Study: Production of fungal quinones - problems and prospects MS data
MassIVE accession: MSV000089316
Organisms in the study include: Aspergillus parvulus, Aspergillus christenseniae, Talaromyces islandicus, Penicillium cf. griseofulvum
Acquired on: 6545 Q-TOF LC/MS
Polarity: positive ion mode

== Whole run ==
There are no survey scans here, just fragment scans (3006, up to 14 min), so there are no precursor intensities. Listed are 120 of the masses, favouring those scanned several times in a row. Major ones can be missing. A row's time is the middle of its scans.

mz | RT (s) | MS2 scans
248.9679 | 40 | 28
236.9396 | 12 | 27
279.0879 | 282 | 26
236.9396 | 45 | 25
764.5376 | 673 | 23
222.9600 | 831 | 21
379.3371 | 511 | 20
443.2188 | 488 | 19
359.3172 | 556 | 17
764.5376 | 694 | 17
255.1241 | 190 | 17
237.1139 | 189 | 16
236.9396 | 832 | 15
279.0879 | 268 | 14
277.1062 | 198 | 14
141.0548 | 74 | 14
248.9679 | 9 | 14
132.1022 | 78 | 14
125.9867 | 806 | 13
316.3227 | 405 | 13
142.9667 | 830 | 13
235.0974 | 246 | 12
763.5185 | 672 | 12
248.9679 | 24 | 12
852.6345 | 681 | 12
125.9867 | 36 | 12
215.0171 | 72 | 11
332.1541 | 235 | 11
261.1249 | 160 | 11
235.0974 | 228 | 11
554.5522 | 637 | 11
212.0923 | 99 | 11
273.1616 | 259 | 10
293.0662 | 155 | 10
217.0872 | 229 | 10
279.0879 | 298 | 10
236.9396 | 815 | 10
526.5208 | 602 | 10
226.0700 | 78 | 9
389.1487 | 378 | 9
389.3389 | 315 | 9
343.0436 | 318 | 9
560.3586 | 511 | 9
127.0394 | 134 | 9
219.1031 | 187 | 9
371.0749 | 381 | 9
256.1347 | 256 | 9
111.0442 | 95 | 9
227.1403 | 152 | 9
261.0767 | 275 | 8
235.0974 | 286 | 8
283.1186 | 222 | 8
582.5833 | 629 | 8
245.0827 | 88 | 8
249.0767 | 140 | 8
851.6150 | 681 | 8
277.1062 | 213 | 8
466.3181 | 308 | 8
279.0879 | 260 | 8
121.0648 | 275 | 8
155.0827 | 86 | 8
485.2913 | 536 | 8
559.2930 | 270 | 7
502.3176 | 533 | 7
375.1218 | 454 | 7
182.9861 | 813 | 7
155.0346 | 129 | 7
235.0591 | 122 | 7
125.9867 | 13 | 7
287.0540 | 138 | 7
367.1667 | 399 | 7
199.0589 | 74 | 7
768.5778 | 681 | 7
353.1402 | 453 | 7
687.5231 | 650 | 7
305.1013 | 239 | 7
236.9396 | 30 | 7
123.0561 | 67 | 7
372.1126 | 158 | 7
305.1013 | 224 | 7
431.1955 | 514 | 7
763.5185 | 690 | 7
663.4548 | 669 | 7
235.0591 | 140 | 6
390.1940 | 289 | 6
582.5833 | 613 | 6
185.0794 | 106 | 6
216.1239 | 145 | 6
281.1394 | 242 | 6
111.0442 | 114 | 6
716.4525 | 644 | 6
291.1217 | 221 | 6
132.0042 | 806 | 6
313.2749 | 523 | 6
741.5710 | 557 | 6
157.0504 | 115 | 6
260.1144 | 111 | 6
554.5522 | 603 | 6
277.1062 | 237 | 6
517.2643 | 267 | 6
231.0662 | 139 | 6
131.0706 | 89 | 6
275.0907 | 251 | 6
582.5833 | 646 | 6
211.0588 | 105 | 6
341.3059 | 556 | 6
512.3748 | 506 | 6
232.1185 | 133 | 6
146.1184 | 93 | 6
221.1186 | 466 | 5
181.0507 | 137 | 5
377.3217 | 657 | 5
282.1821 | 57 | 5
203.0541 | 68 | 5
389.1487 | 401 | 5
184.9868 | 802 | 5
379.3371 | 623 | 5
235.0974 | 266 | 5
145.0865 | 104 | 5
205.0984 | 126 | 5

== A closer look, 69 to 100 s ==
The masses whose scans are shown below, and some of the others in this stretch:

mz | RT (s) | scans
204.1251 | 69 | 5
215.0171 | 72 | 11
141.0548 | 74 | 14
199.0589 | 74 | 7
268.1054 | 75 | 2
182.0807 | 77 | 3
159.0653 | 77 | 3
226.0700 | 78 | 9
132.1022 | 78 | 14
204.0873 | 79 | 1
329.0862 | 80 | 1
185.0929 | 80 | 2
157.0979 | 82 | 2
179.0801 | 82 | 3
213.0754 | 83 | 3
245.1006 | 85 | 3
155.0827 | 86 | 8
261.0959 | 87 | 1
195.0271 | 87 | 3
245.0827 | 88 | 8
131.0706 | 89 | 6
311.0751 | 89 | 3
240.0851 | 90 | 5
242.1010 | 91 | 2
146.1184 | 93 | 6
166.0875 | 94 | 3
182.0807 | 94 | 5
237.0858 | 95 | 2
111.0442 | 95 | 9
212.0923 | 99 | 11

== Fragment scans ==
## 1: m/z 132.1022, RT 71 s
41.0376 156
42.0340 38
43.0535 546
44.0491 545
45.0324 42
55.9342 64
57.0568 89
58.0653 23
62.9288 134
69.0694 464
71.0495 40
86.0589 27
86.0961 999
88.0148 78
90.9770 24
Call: Tentatively Isoleucine, CCC(C)C(N)C(=O)O or a related isomer (C6H13NO2, [M+H]+). Class: Carboxylic acids and derivatives.
Fragment ions:
  86.0961 = C5H12N+ (CH2O2 lost)
  69.0694 = C5H9+ (CH5NO2 lost)
  45.0324 = C2H5O+ (C4H9NO lost)
  44.0491 = C2H6N+ (C4H8O2 lost)
  43.0535 = C3H7+ (C3H7NO2 lost)
  41.0376 = C3H5+ (C3H9NO2 lost)

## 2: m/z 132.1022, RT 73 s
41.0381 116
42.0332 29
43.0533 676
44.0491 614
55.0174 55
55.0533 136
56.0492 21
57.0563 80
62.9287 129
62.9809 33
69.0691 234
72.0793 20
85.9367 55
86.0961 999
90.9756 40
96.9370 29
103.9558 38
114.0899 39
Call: Tentatively Isoleucine, CCC(C)C(N)C(=O)O or a related isomer (C6H13NO2, [M+H]+). Class: Carboxylic acids and derivatives.
Fragment ions:
  86.0961 = C5H12N+ (CH2O2 lost)
  69.0691 = C5H9+ (CH5NO2 lost)
  55.0533 = C4H7+ (C2H7NO2 lost)
  55.0174 = C3H3O+
  44.0491 = C2H6N+ (C4H8O2 lost)
  43.0533 = C3H7+ (C3H7NO2 lost)
  41.0381 = C3H5+ (C3H9NO2 lost)

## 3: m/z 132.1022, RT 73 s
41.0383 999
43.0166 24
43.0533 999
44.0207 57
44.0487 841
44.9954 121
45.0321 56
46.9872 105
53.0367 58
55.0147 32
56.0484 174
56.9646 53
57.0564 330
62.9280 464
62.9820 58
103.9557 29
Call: Tentatively Leucine, CC(C)CC(N)C(=O)O or a related isomer (C6H13NO2, [M+H]+). Class: Carboxylic acids and derivatives.
Fragment ions:
  56.0484 = C3H6N+ (C3H8O2 lost)
  44.0487 = C2H6N+ (C4H8O2 lost)
  43.0533 = C3H7+ (C3H7NO2 lost)
  41.0383 = C3H5+ (C3H9NO2 lost)

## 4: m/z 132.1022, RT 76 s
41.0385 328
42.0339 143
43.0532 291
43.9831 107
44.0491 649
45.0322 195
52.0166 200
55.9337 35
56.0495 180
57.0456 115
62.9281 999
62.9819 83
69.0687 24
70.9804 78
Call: Ion formula C6H14NO2+; adduct and structure open. A better scan would help confirm this.

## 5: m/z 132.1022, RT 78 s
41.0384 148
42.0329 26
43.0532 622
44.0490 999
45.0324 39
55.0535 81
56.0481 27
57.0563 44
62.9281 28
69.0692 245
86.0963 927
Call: Tentatively Isoleucine, CCC(C)C(N)C(=O)O or a related isomer (C6H13NO2, [M+H]+). Class: Carboxylic acids and derivatives.
Fragment ions:
  86.0963 = C5H12N+ (CH2O2 lost)
  69.0692 = C5H9+ (CH5NO2 lost)
  55.0535 = C4H7+ (C2H7NO2 lost)
  44.0490 = C2H6N+ (C4H8O2 lost)
  43.0532 = C3H7+ (C3H7NO2 lost)
  41.0384 = C3H5+ (C3H9NO2 lost)

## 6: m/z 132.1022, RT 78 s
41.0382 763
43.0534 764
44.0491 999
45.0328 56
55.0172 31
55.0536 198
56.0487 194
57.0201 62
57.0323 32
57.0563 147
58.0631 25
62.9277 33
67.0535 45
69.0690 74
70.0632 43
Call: C6H14NO2+; most likely C6H13NO2 as [M+H]+. No structure assigned. Class: Carboxylic acids and derivatives.
Ranked candidates for C6H13NO2 [M+H]+:
  Leucine, CC(C)CC(N)C(=O)O, p=40%
  Isoleucine, CCC(C)C(N)C(=O)O, p=20%
  not listed, p=40%
Fragment ions:
  69.0690 = C5H9+ (CH5NO2 lost)
  67.0535 = C5H7+
  56.0487 = C3H6N+ (C3H8O2 lost)
  55.0536 = C4H7+ (C2H7NO2 lost)
  45.0328 = C2H5O+ (C4H9NO lost)
  44.0491 = C2H6N+ (C4H8O2 lost)
  43.0534 = C3H7+ (C3H7NO2 lost)
  41.0382 = C3H5+ (C3H9NO2 lost)

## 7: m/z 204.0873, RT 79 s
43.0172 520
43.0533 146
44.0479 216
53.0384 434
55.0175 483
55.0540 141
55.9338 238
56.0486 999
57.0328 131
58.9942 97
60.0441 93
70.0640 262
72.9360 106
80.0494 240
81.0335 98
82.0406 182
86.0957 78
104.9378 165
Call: C8H14NO5+; most likely C8H13NO5 as [M+H]+. No structure assigned.
Ranked candidates for C8H13NO5 [M+H]+:
  N2-Acetyl-aminoadipate, CC(=O)NC(CCCC(=O)O)C(=O)O, p=22%
  not listed, p=78%
Fragment ions:
  86.0957 = C5H12N+
  81.0335 = C5H5O+
  80.0494 = C5H6N+
  70.0640 = C4H8N+
  60.0441 = C2H6NO+
  57.0328 = C3H5O+
  56.0486 = C3H6N+
  55.0540 = C4H7+
  55.0175 = C3H3O+
  53.0384 = C4H5+
  43.0533 = C3H7+
  43.0172 = C2H3O+

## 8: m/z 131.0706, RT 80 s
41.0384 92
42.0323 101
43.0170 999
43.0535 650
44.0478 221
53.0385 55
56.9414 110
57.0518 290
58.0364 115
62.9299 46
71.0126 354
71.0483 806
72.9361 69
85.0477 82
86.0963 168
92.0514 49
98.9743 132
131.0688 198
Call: Precursor loses C2H4O2 to 71.0483. Fragments with one fitting formula: 71.0126 C3H3O2+, 53.0385 C4H5+, 43.0535 C3H7+, 43.0170 C2H3O+, 41.0384 C3H5+.

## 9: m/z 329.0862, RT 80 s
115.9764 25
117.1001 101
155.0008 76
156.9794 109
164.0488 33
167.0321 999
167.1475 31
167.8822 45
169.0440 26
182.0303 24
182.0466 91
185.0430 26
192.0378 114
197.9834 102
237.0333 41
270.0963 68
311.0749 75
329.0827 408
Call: Best ion formula, uncertain: C12H18NaO9+. Another ion of the same compound would help confirm this.

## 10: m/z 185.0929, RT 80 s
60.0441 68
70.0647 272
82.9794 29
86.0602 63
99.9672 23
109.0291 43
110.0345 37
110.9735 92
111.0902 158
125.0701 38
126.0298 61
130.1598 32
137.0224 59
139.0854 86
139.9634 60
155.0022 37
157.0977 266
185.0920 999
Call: C8H13N2O3+; most likely C8H12N2O3 as [M+H]+. No structure assigned. Class: Carboxylic acids and derivatives.
Fragment ions:
  185.0920 = precursor
  139.0854 = C7H11N2O+ (CH2O2 lost)
  126.0298 = C6H6O3+•
  125.0701 = C6H9N2O+ (C2H4O2 lost)
  111.0902 = C6H11N2+ (C2H2O3 lost)
  86.0602 = C4H8NO+ (C4H5NO2 lost)
  70.0647 = C4H8N+
  60.0441 = C2H6NO+

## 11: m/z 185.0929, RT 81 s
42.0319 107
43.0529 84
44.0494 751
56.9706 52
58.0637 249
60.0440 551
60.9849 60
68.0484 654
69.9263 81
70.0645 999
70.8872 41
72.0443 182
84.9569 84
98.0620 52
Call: C8H13N2O3+; most likely C8H12N2O3 as [M+H]+. No structure assigned.
Ranked candidates for C8H12N2O3 [M+H]+:
  O=C1NC(CO)C(=O)N2CCCC12, p=8%
  S,R,R-cyclo(Ala, OHPro), CC1N=C(O)C2CC(O)CN2C1=O, p=7%
  CN1C(=O)C2CCCN2C(=O)C1O (in silico), p=4%
  not listed, p=81%
Fragment ions:
  72.0443 = C3H6NO+
  70.0645 = C4H8N+
  68.0484 = C4H6N+
  60.0440 = C2H6NO+
  44.0494 = C2H6N+

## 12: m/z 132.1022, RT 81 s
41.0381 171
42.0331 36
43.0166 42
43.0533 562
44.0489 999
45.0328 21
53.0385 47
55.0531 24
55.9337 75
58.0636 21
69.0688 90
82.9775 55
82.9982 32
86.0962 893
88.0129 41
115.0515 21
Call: Tentatively Isoleucine, CCC(C)C(N)C(=O)O or a related isomer (C6H13NO2, [M+H]+). Class: Carboxylic acids and derivatives.
Fragment ions:
  86.0962 = C5H12N+ (CH2O2 lost)
  69.0688 = C5H9+ (CH5NO2 lost)
  53.0385 = C4H5+
  44.0489 = C2H6N+ (C4H8O2 lost)
  43.0533 = C3H7+ (C3H7NO2 lost)
  41.0381 = C3H5+ (C3H9NO2 lost)

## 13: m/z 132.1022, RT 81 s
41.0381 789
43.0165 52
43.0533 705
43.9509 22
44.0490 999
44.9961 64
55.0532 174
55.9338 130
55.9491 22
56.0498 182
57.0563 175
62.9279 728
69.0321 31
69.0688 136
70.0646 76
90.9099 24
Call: Tentatively Leucine, CC(C)CC(N)C(=O)O or a related isomer (C6H13NO2, [M+H]+). Class: Carboxylic acids and derivatives.
Fragment ions:
  70.0646 = C4H8N+ (C2H6O2 lost)
  69.0688 = C5H9+ (CH5NO2 lost)
  56.0498 = C3H6N+ (C3H8O2 lost)
  55.0532 = C4H7+ (C2H7NO2 lost)
  44.9961 = CHO2+ (C5H13N lost)
  44.0490 = C2H6N+ (C4H8O2 lost)
  43.0533 = C3H7+ (C3H7NO2 lost)
  41.0381 = C3H5+ (C3H9NO2 lost)

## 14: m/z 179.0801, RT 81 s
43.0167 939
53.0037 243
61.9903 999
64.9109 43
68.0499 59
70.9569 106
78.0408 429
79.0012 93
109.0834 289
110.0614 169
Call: Ion formula C7H12N2NaO2+; adduct and structure open. Another ion of the same compound would help confirm this. Much of the strong signal is not assigned to this ion.

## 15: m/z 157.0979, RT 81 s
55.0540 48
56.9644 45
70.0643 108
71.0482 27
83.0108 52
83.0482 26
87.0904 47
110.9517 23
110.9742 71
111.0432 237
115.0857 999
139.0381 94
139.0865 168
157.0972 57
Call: Ion formula C7H13N2O2+; adduct and structure open.
Fragment ions:
  157.0972 = precursor
  139.0865 = C7H11N2O+ (H2O lost)
  115.0857 = C5H11N2O+ (C2H2O lost)
  111.0432 = C6H7O2+ (CH6N2 lost)
  87.0904 = C4H11N2+ (C3H2O2 lost)
  70.0643 = C4H8N+ (C3H5NO2 lost)
  55.0540 = C4H7+

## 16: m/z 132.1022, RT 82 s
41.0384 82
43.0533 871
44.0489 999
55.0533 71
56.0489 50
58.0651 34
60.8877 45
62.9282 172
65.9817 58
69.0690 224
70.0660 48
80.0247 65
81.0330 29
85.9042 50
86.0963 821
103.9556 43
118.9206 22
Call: Tentatively Isoleucine, CCC(C)C(N)C(=O)O or a related isomer (C6H13NO2, [M+H]+). Class: Carboxylic acids and derivatives.
Fragment ions:
  86.0963 = C5H12N+ (CH2O2 lost)
  69.0690 = C5H9+ (CH5NO2 lost)
  56.0489 = C3H6N+ (C3H8O2 lost)
  55.0533 = C4H7+ (C2H7NO2 lost)
  44.0489 = C2H6N+ (C4H8O2 lost)
  43.0533 = C3H7+ (C3H7NO2 lost)
  41.0384 = C3H5+ (C3H9NO2 lost)

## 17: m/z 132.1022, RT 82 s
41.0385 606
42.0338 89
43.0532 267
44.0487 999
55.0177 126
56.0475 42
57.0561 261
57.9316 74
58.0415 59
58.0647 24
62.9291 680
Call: Tentatively Leucine, CC(C)CC(N)C(=O)O or a related isomer (C6H13NO2, [M+H]+). Class: Carboxylic acids and derivatives.
Fragment ions:
  55.0177 = C3H3O+
  44.0487 = C2H6N+ (C4H8O2 lost)
  43.0532 = C3H7+ (C3H7NO2 lost)
  42.0338 = C2H4N+ (C4H10O2 lost)
  41.0385 = C3H5+ (C3H9NO2 lost)

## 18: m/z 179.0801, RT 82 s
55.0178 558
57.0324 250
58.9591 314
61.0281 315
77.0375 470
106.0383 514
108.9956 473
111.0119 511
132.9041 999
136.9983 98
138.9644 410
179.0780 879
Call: Ion formula C7H12N2NaO2+; adduct and structure open. Another ion of the same compound would help confirm this.

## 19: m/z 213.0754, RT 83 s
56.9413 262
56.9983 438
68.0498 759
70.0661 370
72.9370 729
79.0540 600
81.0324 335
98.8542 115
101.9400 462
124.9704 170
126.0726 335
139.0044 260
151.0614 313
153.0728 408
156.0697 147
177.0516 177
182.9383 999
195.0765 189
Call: Precursor loses C5H8O4 to 81.0324. Fragments with one fitting formula: 79.0540 C6H7+, 68.0498 C4H6N+.

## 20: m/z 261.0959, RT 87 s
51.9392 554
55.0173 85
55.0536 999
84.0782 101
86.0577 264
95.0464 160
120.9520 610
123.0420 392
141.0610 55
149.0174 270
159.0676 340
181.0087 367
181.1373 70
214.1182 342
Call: Fragments with one fitting formula: 55.0536 C4H7+, 55.0173 C3H3O+.

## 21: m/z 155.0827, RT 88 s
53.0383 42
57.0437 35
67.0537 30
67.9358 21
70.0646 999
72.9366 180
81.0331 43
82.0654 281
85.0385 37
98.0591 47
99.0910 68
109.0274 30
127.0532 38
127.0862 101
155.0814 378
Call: Likely Cyclo-prolylglycine, O=C1NCC(=O)N2CCCC12 or a close isomer (C7H10N2O2, [M+H]+). Class: Carboxylic acids and derivatives.
Fragment ions:
  155.0814 = precursor
  127.0862 = C6H11N2O+ (CO lost)
  99.0910 = C5H11N2+ (C2O2 lost)
  98.0591 = C5H8NO+ (C2H3NO lost)
  82.0654 = C5H8N+ (C2H3NO2 lost)
  81.0331 = C5H5O+ (C2H6N2O lost)
  70.0646 = C4H8N+ (C3H3NO2 lost)
  53.0383 = C4H5+

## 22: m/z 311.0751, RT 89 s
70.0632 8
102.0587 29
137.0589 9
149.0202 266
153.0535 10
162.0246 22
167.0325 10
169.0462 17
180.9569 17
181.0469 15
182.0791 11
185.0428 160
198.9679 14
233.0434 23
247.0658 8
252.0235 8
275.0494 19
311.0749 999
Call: C12H16NaO8+; most likely C12H16O8 as [M+Na]+. No structure assigned.
Ranked candidates for C12H16O8 [M+Na]+:
  Cc1occc(=O)c1OC1OC(CO)C(O)C(O)C1O, p=20%
  Glucosylisomaltol, CC(=O)c1occc1OC1OC(CO)C(O)C(O)C1O, p=5%
  not listed, p=75%
Fragment ions:
  311.0749 = precursor
  233.0434 = C12H9O5+
  185.0428 = C8H9O5+
  181.0469 = C7H10NaO4+
  169.0462 = C6H10NaO4+
  149.0202 = C6H6NaO3+

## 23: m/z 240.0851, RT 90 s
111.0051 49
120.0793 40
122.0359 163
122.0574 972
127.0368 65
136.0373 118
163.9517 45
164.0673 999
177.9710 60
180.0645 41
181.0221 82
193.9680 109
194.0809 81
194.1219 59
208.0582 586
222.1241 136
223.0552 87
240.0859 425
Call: Formula candidates: C9H15NNaO5+, score 0.17. Precursor loses CH4O to 208.0582.

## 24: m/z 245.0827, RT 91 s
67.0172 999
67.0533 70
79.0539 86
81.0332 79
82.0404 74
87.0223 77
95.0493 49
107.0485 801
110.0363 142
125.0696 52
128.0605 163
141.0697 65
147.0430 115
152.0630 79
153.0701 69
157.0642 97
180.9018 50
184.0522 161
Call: Tentatively piceatannol, Oc1cc(O)cc(C=Cc2ccc(O)c(O)c2)c1 or a related isomer (C14H12O4, [M+H]+).
Fragment ions:
  184.0522 = C12H8O2+•
  157.0642 = C11H9O+ (C3H4O3 lost)
  153.0701 = C12H9+ (C2H4O4 lost)
  147.0430 = C9H7O2+ (C5H6O2 lost)
  141.0697 = C11H9+
  128.0605 = C10H8+•
  110.0363 = C6H6O2+•
  107.0485 = C7H7O+
  95.0493 = C6H7O+
  81.0332 = C5H5O+
  79.0539 = C6H7+
  67.0533 = C5H7+
  67.0172 = C4H3O+

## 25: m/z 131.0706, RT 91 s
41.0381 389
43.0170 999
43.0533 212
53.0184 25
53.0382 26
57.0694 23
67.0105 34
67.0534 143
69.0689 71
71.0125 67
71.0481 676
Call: C6H11O3+; most likely C6H10O3 as [M+H]+. No structure assigned.
Ranked candidates for C6H10O3 [M+H]+:
  Mevalolactone, CC1(O)CCOC(=O)C1, p=21%
  3-Oxohexanoic acid, CCCC(=O)CC(=O)O, p=5%
  3,4,5,6-Tetrahydro-4-hydroxy-6-methyl-2H-pyran-2-one, CC1CC(O)CC(=O)O1, p=5%
  not listed, p=69%
Fragment ions:
  71.0481 = C4H7O+ (C2H4O2 lost)
  71.0125 = C3H3O2+ (C3H8O lost)
  69.0689 = C5H9+ (CH2O3 lost)
  67.0534 = C5H7+ (CH2O2 + H2O lost)
  43.0533 = C3H7+ (C3H4O3 lost)
  43.0170 = C2H3O+ (C4H8O2 lost)
  41.0381 = C3H5+ (C3H6O3 lost)

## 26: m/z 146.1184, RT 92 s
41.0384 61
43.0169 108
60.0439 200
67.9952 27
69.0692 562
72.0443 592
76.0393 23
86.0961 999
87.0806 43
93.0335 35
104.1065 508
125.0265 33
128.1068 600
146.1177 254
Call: Ion formula C7H16NO2+; adduct and structure open.
Fragment ions:
  146.1177 = precursor
  128.1068 = C7H14NO+ (H2O lost)
  104.1065 = C5H14NO+ (C2H2O lost)
  87.0806 = C5H11O+ (C2H5NO lost)
  86.0961 = C5H12N+ (C2H4O2 lost)
  72.0443 = C3H6NO+ (C4H10O lost)
  69.0692 = C5H9+ (C2H7NO2 lost)
  60.0439 = C2H6NO+ (C5H10O lost)
  43.0169 = C2H3O+
  41.0384 = C3H5+

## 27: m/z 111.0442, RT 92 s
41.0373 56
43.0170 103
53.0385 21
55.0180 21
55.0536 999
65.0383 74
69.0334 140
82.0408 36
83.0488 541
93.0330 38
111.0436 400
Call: C6H7O2+; most likely C6H6O2 as [M+H]+. No structure assigned.
Ranked candidates for C6H6O2 [M+H]+:
  2-Furanacetaldehyde, O=CCc1ccco1, p=39%
  Hydroquinone, Oc1ccc(O)cc1, p=5%
  Resorcinol, Oc1cccc(O)c1, p=4%
  2-(furan-3-yl)acetaldehyde, O=CCc1ccoc1, p=3%
  not listed, p=49%
Fragment ions:
  111.0436 = precursor
  83.0488 = C5H7O+ (CO lost)
  69.0334 = C4H5O+ (C2H2O lost)
  65.0383 = C5H5+ (CH2O2 lost)
  55.0536 = C4H7+ (C2O2 lost)
  43.0170 = C2H3O+ (C4H4O lost)

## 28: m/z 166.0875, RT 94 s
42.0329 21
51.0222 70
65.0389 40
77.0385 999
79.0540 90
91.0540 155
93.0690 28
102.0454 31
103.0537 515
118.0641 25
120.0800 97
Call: [M+H]+ of Phenylalanine (C9H11NO2); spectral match. NC(Cc1ccccc1)C(=O)O A positional isomer or stereoisomer could give the same spectrum. (Carboxylic acids and derivatives).
Fragment ions:
  120.0800 = C8H10N+ phenylalanine immonium
  118.0641 = C8H8N+ (CH4O2 lost)
  103.0537 = C8H7+ (CH5NO2 lost)
  93.0690 = C7H9+ from *Cc1ccccc1
  91.0540 = C7H7+ benzyl/tropylium
  79.0540 = C6H7+ from *c1ccccc1
  77.0385 = C6H5+ phenyl
  65.0389 = C5H5+
  51.0222 = C4H3+
  42.0329 = C2H4N+

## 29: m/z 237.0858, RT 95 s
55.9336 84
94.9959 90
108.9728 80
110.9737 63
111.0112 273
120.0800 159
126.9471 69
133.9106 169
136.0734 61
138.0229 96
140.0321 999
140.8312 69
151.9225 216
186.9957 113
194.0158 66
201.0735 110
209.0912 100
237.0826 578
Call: Best ion formula, uncertain: C9H14N2NaO4+. Another ion of the same compound would help confirm this.
Fragment ions:
  237.0826 = precursor
  140.0321 = C4H7NNaO3+ (C5H7NO lost)
  136.0734 = C6H11NNaO+
  120.0800 = C8H10N+

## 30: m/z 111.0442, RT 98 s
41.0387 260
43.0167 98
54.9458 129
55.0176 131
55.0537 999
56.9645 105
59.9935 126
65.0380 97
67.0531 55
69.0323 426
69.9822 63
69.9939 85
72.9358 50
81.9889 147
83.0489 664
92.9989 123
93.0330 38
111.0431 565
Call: Ion formula C6H7O2+; adduct and structure open.
Ranked candidates:
  Hydroquinone, Oc1ccc(O)cc1 as [M+H]+, p=15%
  5-acetyloxolan-2-one, CC(=O)C1CCC(=O)O1 as [M+H-H2O]+, p=6%
  not listed, p=79%
Fragment ions:
  111.0431 = precursor
  83.0489 = C5H7O+ (CO lost)
  69.0323 = C4H5O+ (C2H2O lost)
  67.0531 = C5H7+ (CO2 lost)
  65.0380 = C5H5+ (CH2O2 lost)
  55.0537 = C4H7+ (C2O2 lost)
  55.0176 = C3H3O+ (C3H4O lost)
  43.0167 = C2H3O+ (C4H4O lost)
  41.0387 = C3H5+ (C3H2O2 lost)

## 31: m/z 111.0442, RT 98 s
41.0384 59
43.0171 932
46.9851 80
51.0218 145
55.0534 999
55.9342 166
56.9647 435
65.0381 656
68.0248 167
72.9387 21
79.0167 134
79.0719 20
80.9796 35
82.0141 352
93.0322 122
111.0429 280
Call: C6H7O2+; most likely C6H6O2 as [M+H]+. No structure assigned.
Fragment ions:
  111.0429 = precursor
  93.0322 = C6H5O+ (H2O lost)
  79.0167 = C5H3O+ (CH4O lost)
  65.0381 = C5H5+ (CH2O2 lost)
  55.0534 = C4H7+ (C2O2 lost)
  51.0218 = C4H3+ (C2H4O2 lost)
  43.0171 = C2H3O+ (C4H4O lost)
  41.0384 = C3H5+ (C3H2O2 lost)

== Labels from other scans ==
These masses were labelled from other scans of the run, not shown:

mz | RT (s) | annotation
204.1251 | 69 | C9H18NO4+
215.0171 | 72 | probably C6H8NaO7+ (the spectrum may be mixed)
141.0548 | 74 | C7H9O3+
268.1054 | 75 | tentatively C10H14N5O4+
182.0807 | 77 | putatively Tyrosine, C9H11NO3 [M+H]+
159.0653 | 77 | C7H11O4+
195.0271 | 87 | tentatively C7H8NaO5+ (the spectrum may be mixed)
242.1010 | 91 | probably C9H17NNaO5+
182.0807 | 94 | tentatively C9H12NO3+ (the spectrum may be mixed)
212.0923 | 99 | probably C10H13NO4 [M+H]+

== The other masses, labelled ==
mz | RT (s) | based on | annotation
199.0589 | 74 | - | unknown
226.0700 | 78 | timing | probably [M+Na]+ of the molecule that gives 204.0873 (C8H13NO5)
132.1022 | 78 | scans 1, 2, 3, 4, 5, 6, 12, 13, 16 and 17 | tentatively Isoleucine or an isomer, C6H13NO2 [M+H]+
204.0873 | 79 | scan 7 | probably C8H13NO5 [M+H]+
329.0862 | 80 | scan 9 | tentatively C12H18NaO9+
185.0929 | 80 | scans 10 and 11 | probably C8H12N2O3 [M+H]+
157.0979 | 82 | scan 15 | C7H13N2O2+
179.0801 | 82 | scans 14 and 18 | probably C7H12N2NaO2+ (the spectrum may be mixed)
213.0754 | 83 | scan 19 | unknown
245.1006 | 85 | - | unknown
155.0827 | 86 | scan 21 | likely Cyclo-prolylglycine or an isomer, C7H10N2O2 [M+H]+
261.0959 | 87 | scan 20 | unknown
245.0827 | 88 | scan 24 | tentatively piceatannol or an isomer, C14H12O4 [M+H]+
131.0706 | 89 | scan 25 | probably C6H10O3 [M+H]+
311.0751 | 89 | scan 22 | probably C12H16O8 [M+Na]+
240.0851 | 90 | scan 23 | unknown
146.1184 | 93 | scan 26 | C7H16NO2+
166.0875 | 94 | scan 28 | putatively Phenylalanine, C9H11NO2 [M+H]+
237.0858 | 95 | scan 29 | tentatively C9H14N2NaO4+
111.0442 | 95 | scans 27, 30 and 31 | probably C6H6O2 [M+H]+

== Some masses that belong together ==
- At 79 s, 2 masses probably come from one molecule, C8H13NO5: 204.0873 [M+H]+ and 226.0700 [M+Na]+.